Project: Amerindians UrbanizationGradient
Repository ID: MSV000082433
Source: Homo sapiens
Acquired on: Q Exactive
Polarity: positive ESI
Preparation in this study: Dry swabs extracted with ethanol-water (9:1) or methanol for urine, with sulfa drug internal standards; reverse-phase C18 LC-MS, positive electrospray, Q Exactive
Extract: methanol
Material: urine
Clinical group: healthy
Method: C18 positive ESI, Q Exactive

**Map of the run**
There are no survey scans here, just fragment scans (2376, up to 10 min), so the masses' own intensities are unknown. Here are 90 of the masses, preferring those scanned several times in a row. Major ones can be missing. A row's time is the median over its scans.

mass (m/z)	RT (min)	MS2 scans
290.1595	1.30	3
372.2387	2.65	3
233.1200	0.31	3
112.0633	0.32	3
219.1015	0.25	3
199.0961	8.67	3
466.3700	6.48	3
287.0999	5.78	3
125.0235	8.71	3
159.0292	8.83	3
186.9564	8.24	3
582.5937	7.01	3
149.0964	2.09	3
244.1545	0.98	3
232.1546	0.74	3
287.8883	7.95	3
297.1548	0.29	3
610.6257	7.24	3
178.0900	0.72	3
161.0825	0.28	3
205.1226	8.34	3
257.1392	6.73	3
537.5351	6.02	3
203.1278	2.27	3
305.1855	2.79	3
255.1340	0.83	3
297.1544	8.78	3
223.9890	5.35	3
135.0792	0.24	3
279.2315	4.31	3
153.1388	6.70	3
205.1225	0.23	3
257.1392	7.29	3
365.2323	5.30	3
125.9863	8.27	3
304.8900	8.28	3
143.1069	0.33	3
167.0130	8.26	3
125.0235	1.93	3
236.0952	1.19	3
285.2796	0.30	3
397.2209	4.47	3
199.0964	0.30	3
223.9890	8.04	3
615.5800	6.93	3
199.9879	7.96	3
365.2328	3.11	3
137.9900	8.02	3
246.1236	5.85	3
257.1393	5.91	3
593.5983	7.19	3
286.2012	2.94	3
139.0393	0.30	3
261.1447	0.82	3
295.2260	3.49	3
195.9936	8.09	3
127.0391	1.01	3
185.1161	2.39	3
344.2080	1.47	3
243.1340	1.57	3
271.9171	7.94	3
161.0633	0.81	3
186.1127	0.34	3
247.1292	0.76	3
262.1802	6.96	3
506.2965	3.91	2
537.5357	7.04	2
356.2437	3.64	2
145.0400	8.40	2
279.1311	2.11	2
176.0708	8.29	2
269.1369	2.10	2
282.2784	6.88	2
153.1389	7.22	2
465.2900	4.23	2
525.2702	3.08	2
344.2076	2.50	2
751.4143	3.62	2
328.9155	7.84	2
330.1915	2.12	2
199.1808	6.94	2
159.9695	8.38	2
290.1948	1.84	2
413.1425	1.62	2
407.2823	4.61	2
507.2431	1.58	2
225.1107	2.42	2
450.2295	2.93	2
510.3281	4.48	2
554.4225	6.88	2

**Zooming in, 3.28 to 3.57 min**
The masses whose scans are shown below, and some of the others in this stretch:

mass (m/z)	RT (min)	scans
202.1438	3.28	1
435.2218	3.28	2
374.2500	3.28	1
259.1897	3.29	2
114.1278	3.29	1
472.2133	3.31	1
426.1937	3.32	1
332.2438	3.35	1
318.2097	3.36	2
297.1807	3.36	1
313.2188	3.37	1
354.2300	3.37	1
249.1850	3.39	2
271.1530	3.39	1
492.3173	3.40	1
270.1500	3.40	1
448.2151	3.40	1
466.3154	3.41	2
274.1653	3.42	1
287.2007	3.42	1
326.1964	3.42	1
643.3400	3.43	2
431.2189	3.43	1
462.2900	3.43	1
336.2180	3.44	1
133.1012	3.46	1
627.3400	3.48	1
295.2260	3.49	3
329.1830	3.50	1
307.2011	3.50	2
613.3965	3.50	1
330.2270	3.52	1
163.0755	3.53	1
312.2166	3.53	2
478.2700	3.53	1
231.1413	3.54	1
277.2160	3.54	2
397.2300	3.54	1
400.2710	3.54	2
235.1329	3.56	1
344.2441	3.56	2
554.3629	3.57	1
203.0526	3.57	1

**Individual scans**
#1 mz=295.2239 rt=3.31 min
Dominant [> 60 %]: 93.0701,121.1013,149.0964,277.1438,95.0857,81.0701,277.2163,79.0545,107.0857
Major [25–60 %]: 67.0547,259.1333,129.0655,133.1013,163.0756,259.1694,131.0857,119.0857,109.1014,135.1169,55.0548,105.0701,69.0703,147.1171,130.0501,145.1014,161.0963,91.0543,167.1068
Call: Small ions: 95.0857 C7H11+, 93.0701 C7H9+, 91.0543 C7H7+, 81.0701 C6H9+, 79.0545 C6H7+, 69.0703 C5H9+, 67.0547 C5H7+, 55.0548 C4H7+.

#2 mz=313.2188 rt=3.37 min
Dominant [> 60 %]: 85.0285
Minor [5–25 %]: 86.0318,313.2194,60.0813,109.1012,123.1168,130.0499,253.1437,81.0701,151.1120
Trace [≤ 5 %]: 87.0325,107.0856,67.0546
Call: Small ions: 151.1120 C10H15O+, 123.1168 C9H15+, 109.1012 C8H13+, 85.0285 C4H5O2+, 81.0701 C6H9+, 60.0813 C3H10N+.

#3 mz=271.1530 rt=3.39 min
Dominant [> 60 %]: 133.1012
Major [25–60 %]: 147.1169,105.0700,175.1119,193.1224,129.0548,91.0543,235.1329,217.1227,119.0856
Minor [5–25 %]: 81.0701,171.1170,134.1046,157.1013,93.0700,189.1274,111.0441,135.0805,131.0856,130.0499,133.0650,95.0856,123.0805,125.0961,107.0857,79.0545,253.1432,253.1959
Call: Likely formula C14H22O5 ([M+H]+, ion C14H23O5+). Confidence 0.76.
Peak assignments: 79.0545 C6H7+ (loss of C8H16O5); 81.0701 C6H9+ (loss of C8H14O5); 91.0543 C7H7+ (loss of C7H16O5); 93.0700 C7H9+ (loss of C7H14O5); 95.0856 C7H11+ (loss of C7H12O5); 105.0700 C8H9+ (loss of C6H14O5); 107.0857 C8H11+ (loss of C6H12O5); 111.0441 C6H7O2+ (loss of C8H16O3); 119.0856 C9H11+ (loss of C5H12O5); 123.0805 C8H11O+ (loss of C6H12O4); 125.0961 C8H13O+ (loss of C6H10O4); 129.0548 C6H9O3+ (loss of C8H14O2); 131.0856 C10H11+; 133.0650 C9H9O+; 133.1012 C10H13+ (loss of C4H10O5); 135.0805 C9H11O+ (loss of C5H12O4); 147.1169 C11H15+ (loss of C3H8O5); 157.1013 C12H13+; 171.1170 C13H15+; 175.1119 C12H15O+; 189.1274 C13H17O+; 193.1224 C12H17O2+ (loss of C2H6O3); 217.1227 C14H17O2+ (loss of 3 H2O); 235.1329 C14H19O3+ (loss of 2 H2O); 253.1432 C14H21O4+ (loss of H2O)

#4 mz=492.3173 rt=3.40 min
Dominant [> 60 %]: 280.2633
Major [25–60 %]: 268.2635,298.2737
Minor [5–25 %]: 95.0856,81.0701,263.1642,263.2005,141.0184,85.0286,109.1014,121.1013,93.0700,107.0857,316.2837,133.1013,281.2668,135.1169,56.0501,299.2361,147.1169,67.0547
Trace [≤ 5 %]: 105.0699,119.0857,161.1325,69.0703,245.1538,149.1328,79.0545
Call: Ion formula probably C24H46NO9+. Confidence 0.80.
Peak assignments: 56.0501 C3H6N+; 67.0547 C5H7+; 69.0703 C5H9+; 79.0545 C6H7+; 81.0701 C6H9+; 85.0286 C4H5O2+; 93.0700 C7H9+; 95.0856 C7H11+; 105.0699 C8H9+; 107.0857 C8H11+; 109.1014 C8H13+; 119.0857 C9H11+; 121.1013 C9H13+; 133.1013 C10H13+; 135.1169 C10H15+; 141.0184 C6H5O4+; 147.1169 C11H15+; 149.1328 C11H17+; 161.1325 C12H17+; 245.1538 C16H21O2+; 263.1642 C16H23O3+; 263.2005 C17H27O2+; 268.2635 C17H34NO+; 280.2633 C18H34NO+; 298.2737 C18H36NO2+ (loss of C6H10O7); 299.2361 C21H31O+; 316.2837 C18H38NO3+ (loss of C6H8O6)

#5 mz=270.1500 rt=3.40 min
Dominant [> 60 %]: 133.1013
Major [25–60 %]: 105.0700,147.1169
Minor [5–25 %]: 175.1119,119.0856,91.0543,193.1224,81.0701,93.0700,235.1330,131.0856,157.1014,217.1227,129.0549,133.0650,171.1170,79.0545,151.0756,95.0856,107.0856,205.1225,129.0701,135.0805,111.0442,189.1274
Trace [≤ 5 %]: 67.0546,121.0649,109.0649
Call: Small ions: 171.1170 C13H15+, 157.1014 C12H13+, 147.1169 C11H15+, 133.1013 C10H13+, 131.0856 C10H11+, 129.0701 C10H9+, 119.0856 C9H11+, 111.0442 C6H7O2+, 107.0856 C8H11+, 105.0700 C8H9+, 95.0856 C7H11+, 93.0700 C7H9+, 91.0543 C7H7+, 81.0701 C6H9+, 79.0545 C6H7+. Ranked ion formulas (unconfirmed): C17H20NO2+ 0.20.

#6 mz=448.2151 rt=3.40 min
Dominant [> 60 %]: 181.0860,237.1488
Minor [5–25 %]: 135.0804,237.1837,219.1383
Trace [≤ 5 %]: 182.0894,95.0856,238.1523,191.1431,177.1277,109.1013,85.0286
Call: Ion formula probably C20H34NO10+. Confidence 0.57.
Peak assignments: 95.0856 C7H11+; 135.0804 C9H11O+; 181.0860 C10H13O3+; 219.1383 C14H19O2+; 237.1488 C14H21O3+

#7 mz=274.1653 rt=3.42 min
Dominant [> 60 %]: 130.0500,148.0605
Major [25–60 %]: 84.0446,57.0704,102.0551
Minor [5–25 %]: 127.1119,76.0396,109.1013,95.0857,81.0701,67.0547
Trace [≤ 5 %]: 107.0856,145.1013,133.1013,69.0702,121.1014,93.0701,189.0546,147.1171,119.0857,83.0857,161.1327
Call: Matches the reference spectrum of Glu-C8:0. Formula C13H23NO5, ion [M+H]+, structure CCCCCCCC(=O)NC(CCC(=O)O)C(=O)O.
Peak assignments: 57.0704 C4H9+ (piece *CCCC); 67.0547 C5H7+; 84.0446 C4H6NO+ (loss of C9H18O4); 102.0551 C4H8NO2+ (loss of C9H16O3); 109.1013 C8H13+ (loss of C5H11NO5); 127.1119 C8H15O+ (piece *C(=O)CCCCCCC); 130.0500 C5H8NO3+ (loss of C8H16O2); 148.0605 C5H10NO4+ (piece *NC(CCC(=O)O)C(=O)O)

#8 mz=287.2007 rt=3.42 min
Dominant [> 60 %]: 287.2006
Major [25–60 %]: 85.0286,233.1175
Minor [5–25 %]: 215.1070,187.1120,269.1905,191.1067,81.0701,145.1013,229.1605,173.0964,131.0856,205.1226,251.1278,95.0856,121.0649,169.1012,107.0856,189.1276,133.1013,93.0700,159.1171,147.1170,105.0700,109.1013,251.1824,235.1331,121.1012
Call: Ion formula probably C19H27O2+. This scan alone may not settle the call. Confidence 0.88.
Chance of each structure for C19H26O2 [M+H]+: CC12C=CCC1C1CC(=O)C3CC(=O)CCC3(C)C1CC2: 5%; CC12CCC3C(CCC4=CCCCC43C)C1C(=O)C(=O)C2: 3%; CC12CCC3C(CCC4CC=CCC43C)C1CC(=O)C2=O (in silico): 3%; something else: 89%
Peak assignments: 81.0701 C6H9+; 85.0286 C4H5O2+; 93.0700 C7H9+ (loss of C12H18O2); 95.0856 C7H11+ (loss of C12H16O2); 105.0700 C8H9+ (loss of C11H18O2); 107.0856 C8H11+ (loss of C11H16O2); 109.1013 C8H13+ (loss of C11H14O2); 121.0649 C8H9O+ (loss of C11H18O); 121.1012 C9H13+ (loss of C10H14O2); 131.0856 C10H11+ (loss of C9H16O2); 133.1013 C10H13+ (loss of C9H14O2); 145.1013 C11H13+ (loss of C8H14O2); 147.1170 C11H15+ (loss of C8H12O2); 159.1171 C12H15+ (loss of C7H12O2); 169.1012 C13H13+ (loss of C6H14O2); 173.0964 C12H13O+ (loss of C7H14O); 187.1120 C13H15O+ (loss of C6H12O); 189.1276 C13H17O+ (loss of C6H10O); 191.1067 C12H15O2+ (loss of C7H12); 205.1226 C13H17O2+ (loss of C6H10); 215.1070 C14H15O2+ (loss of C5H12); 269.1905 C19H25O+ (loss of H2O); 287.2006 C19H27O2+ (precursor)

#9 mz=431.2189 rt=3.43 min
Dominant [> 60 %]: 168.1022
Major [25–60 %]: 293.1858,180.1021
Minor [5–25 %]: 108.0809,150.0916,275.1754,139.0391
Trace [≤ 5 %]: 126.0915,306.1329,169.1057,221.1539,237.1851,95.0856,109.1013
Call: Small ions: 150.0916 C9H12NO+, 139.0391 C7H7O3+, 108.0809 C7H10N+. Ranked ion formulas (unconfirmed): C23H31N2O6+ 0.29.

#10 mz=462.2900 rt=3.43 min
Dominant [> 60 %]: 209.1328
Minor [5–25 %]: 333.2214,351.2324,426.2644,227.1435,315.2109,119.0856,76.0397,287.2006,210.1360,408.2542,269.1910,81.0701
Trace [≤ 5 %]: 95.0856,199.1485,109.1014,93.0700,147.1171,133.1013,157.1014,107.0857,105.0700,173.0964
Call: Small ions: 119.0856 C9H11+, 81.0701 C6H9+, 76.0397 C2H6NO2+.

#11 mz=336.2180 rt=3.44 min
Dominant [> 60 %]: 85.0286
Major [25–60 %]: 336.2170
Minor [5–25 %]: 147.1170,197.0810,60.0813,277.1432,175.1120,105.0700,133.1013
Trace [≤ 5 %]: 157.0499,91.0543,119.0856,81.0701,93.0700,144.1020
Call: Ion formula probably C19H30NO4+. Confidence 0.80.
Peak assignments: 60.0813 C3H10N+; 81.0701 C6H9+; 85.0286 C4H5O2+; 91.0543 C7H7+; 105.0700 C8H9+; 119.0856 C9H11+; 133.1013 C10H13+; 147.1170 C11H15+ (loss of C8H15NO4); 157.0499 C7H9O4+ (loss of C12H21N); 175.1120 C12H15O+ (loss of C7H15NO3); 197.0810 C10H13O4+ (loss of C9H17N); 277.1432 C16H21O4+ (loss of C3H9N); 336.2170 C19H30NO4+ (precursor)

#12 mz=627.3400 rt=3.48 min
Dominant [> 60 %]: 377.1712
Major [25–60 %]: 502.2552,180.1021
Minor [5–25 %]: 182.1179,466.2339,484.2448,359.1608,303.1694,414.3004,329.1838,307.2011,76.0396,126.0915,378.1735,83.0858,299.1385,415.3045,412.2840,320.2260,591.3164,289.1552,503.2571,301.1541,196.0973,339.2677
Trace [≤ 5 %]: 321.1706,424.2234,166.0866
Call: Likely formula C33H46N4O8 ([M+H]+, ion C33H47N4O8+). Confidence 0.89. Class: Tetrapyrroles and derivatives.
Peak assignments: 76.0396 C2H6NO2+; 83.0858 C6H11+; 126.0915 C7H12NO+; 166.0866 C9H12NO2+; 180.1021 C10H14NO2+; 182.1179 C10H16NO2+; 196.0973 C10H14NO3+; 289.1552 C16H21N2O3+; 299.1385 C17H19N2O3+; 301.1541 C17H21N2O3+; 303.1694 C17H23N2O3+; 307.2011 C17H27N2O3+; 339.2677 C24H35O+; 359.1608 C19H23N2O5+; 377.1712 C19H25N2O6+; 414.3004 C26H40NO3+; 424.2234 C24H30N3O4+; 466.2339 C26H32N3O5+ (loss of C7H15NO3); 484.2448 C26H34N3O6+ (loss of C7H13NO2); 502.2552 C26H36N3O7+ (loss of C7H11NO); 591.3164 C33H43N4O6+ (loss of 2 H2O)

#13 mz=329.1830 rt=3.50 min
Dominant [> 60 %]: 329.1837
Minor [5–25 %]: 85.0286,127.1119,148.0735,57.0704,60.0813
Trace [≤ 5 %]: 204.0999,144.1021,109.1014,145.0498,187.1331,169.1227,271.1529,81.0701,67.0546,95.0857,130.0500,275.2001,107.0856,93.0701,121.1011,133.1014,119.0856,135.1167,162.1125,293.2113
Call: Small ions: 169.1227 C10H17O2+, 144.1021 C7H14NO2+, 127.1119 C8H15O+, 109.1014 C8H13+, 85.0286 C4H5O2+, 81.0701 C6H9+, 67.0546 C5H7+, 60.0813 C3H10N+, 57.0704 C4H9+.

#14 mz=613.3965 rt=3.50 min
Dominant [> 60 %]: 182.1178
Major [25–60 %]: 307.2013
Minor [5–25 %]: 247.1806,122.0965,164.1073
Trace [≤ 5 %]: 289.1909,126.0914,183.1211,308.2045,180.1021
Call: The ion at 307.2013 would be the monomer if this is a proton-bound dimer. Small ions: 164.1073 C10H14NO+, 122.0965 C8H12N+. Ranked ion formulas (unconfirmed): C34H53N4O6+ 0.09.

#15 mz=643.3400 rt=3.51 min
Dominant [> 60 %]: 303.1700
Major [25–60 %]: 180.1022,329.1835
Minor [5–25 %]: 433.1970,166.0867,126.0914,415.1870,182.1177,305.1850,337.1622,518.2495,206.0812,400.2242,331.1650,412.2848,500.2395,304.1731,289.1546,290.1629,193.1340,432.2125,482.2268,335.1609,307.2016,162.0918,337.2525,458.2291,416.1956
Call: Unassigned.

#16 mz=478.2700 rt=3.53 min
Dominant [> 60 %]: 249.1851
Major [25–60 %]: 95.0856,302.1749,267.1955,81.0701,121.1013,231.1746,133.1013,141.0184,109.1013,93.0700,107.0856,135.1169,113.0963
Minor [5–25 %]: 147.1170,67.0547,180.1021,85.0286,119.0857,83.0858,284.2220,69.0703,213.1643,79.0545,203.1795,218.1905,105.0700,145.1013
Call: Small ions: 147.1170 C11H15+, 145.1013 C11H13+, 135.1169 C10H15+, 133.1013 C10H13+, 121.1013 C9H13+, 119.0857 C9H11+, 113.0963 C7H13O+, 109.1013 C8H13+, 107.0856 C8H11+, 105.0700 C8H9+, 95.0856 C7H11+, 93.0700 C7H9+, 85.0286 C4H5O2+, 83.0858 C6H11+, 81.0701 C6H9+, 79.0545 C6H7+, 69.0703 C5H9+, 67.0547 C5H7+. Ranked ion formulas (unconfirmed): C28H36N3O4+ 0.26.

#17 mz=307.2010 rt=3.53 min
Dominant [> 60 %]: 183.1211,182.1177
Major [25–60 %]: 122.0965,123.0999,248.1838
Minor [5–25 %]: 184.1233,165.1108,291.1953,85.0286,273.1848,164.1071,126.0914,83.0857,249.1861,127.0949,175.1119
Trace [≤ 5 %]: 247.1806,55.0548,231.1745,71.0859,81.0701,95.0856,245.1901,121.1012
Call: Ion formula probably C17H27N2O3+. This ion alone may not settle the call. Much of the strong signal is not assigned to this ion.

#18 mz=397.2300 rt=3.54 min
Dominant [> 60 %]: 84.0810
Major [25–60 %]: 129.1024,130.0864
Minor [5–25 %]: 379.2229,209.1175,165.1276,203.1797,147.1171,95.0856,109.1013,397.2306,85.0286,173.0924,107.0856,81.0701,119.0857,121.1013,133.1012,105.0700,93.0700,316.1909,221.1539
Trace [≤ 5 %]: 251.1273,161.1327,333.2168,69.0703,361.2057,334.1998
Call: Small ions: 173.0924 C7H13N2O3+, 147.1171 C11H15+, 133.1012 C10H13+, 130.0864 C6H12NO2+, 121.1013 C9H13+, 119.0857 C9H11+, 109.1013 C8H13+, 107.0856 C8H11+, 105.0700 C8H9+, 95.0856 C7H11+, 93.0700 C7H9+, 85.0286 C4H5O2+, 84.0810 C5H10N+, 81.0701 C6H9+.

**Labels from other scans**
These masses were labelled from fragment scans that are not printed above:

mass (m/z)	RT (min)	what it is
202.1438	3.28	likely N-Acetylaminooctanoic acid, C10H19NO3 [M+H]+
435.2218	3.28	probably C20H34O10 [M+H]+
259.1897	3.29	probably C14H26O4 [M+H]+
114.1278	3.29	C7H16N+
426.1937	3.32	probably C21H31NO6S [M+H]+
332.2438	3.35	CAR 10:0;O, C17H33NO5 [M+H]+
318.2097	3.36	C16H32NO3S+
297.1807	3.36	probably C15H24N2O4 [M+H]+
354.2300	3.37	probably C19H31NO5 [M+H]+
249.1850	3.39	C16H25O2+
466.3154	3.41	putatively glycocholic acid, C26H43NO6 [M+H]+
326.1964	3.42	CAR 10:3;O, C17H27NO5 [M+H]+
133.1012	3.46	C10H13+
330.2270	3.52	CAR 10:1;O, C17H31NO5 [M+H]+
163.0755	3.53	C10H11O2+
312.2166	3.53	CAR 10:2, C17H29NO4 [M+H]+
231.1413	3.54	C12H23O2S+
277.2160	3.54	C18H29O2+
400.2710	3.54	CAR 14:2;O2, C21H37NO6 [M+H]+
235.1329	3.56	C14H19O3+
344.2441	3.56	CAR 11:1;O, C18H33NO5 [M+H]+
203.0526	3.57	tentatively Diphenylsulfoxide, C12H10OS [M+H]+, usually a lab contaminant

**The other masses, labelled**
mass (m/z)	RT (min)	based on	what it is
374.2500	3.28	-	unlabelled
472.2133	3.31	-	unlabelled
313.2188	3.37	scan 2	unlabelled
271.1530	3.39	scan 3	probably C14H22O5 [M+H]+
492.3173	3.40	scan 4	tentatively C24H46NO9+
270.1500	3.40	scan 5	unlabelled
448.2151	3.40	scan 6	tentatively C20H34NO10+
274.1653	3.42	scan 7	putatively Glu-C8:0, C13H23NO5 [M+H]+
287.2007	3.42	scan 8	tentatively C19H27O2+
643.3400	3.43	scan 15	unlabelled
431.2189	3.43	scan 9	unlabelled
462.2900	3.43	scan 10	unlabelled
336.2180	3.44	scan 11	tentatively C19H30NO4+
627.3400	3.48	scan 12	probably C33H46N4O8 [M+H]+
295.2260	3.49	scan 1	unlabelled
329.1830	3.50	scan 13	unlabelled
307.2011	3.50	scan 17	tentatively C17H27N2O3+ (the spectrum may be mixed)
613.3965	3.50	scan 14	unlabelled
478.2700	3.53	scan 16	unlabelled
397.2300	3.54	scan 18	unlabelled
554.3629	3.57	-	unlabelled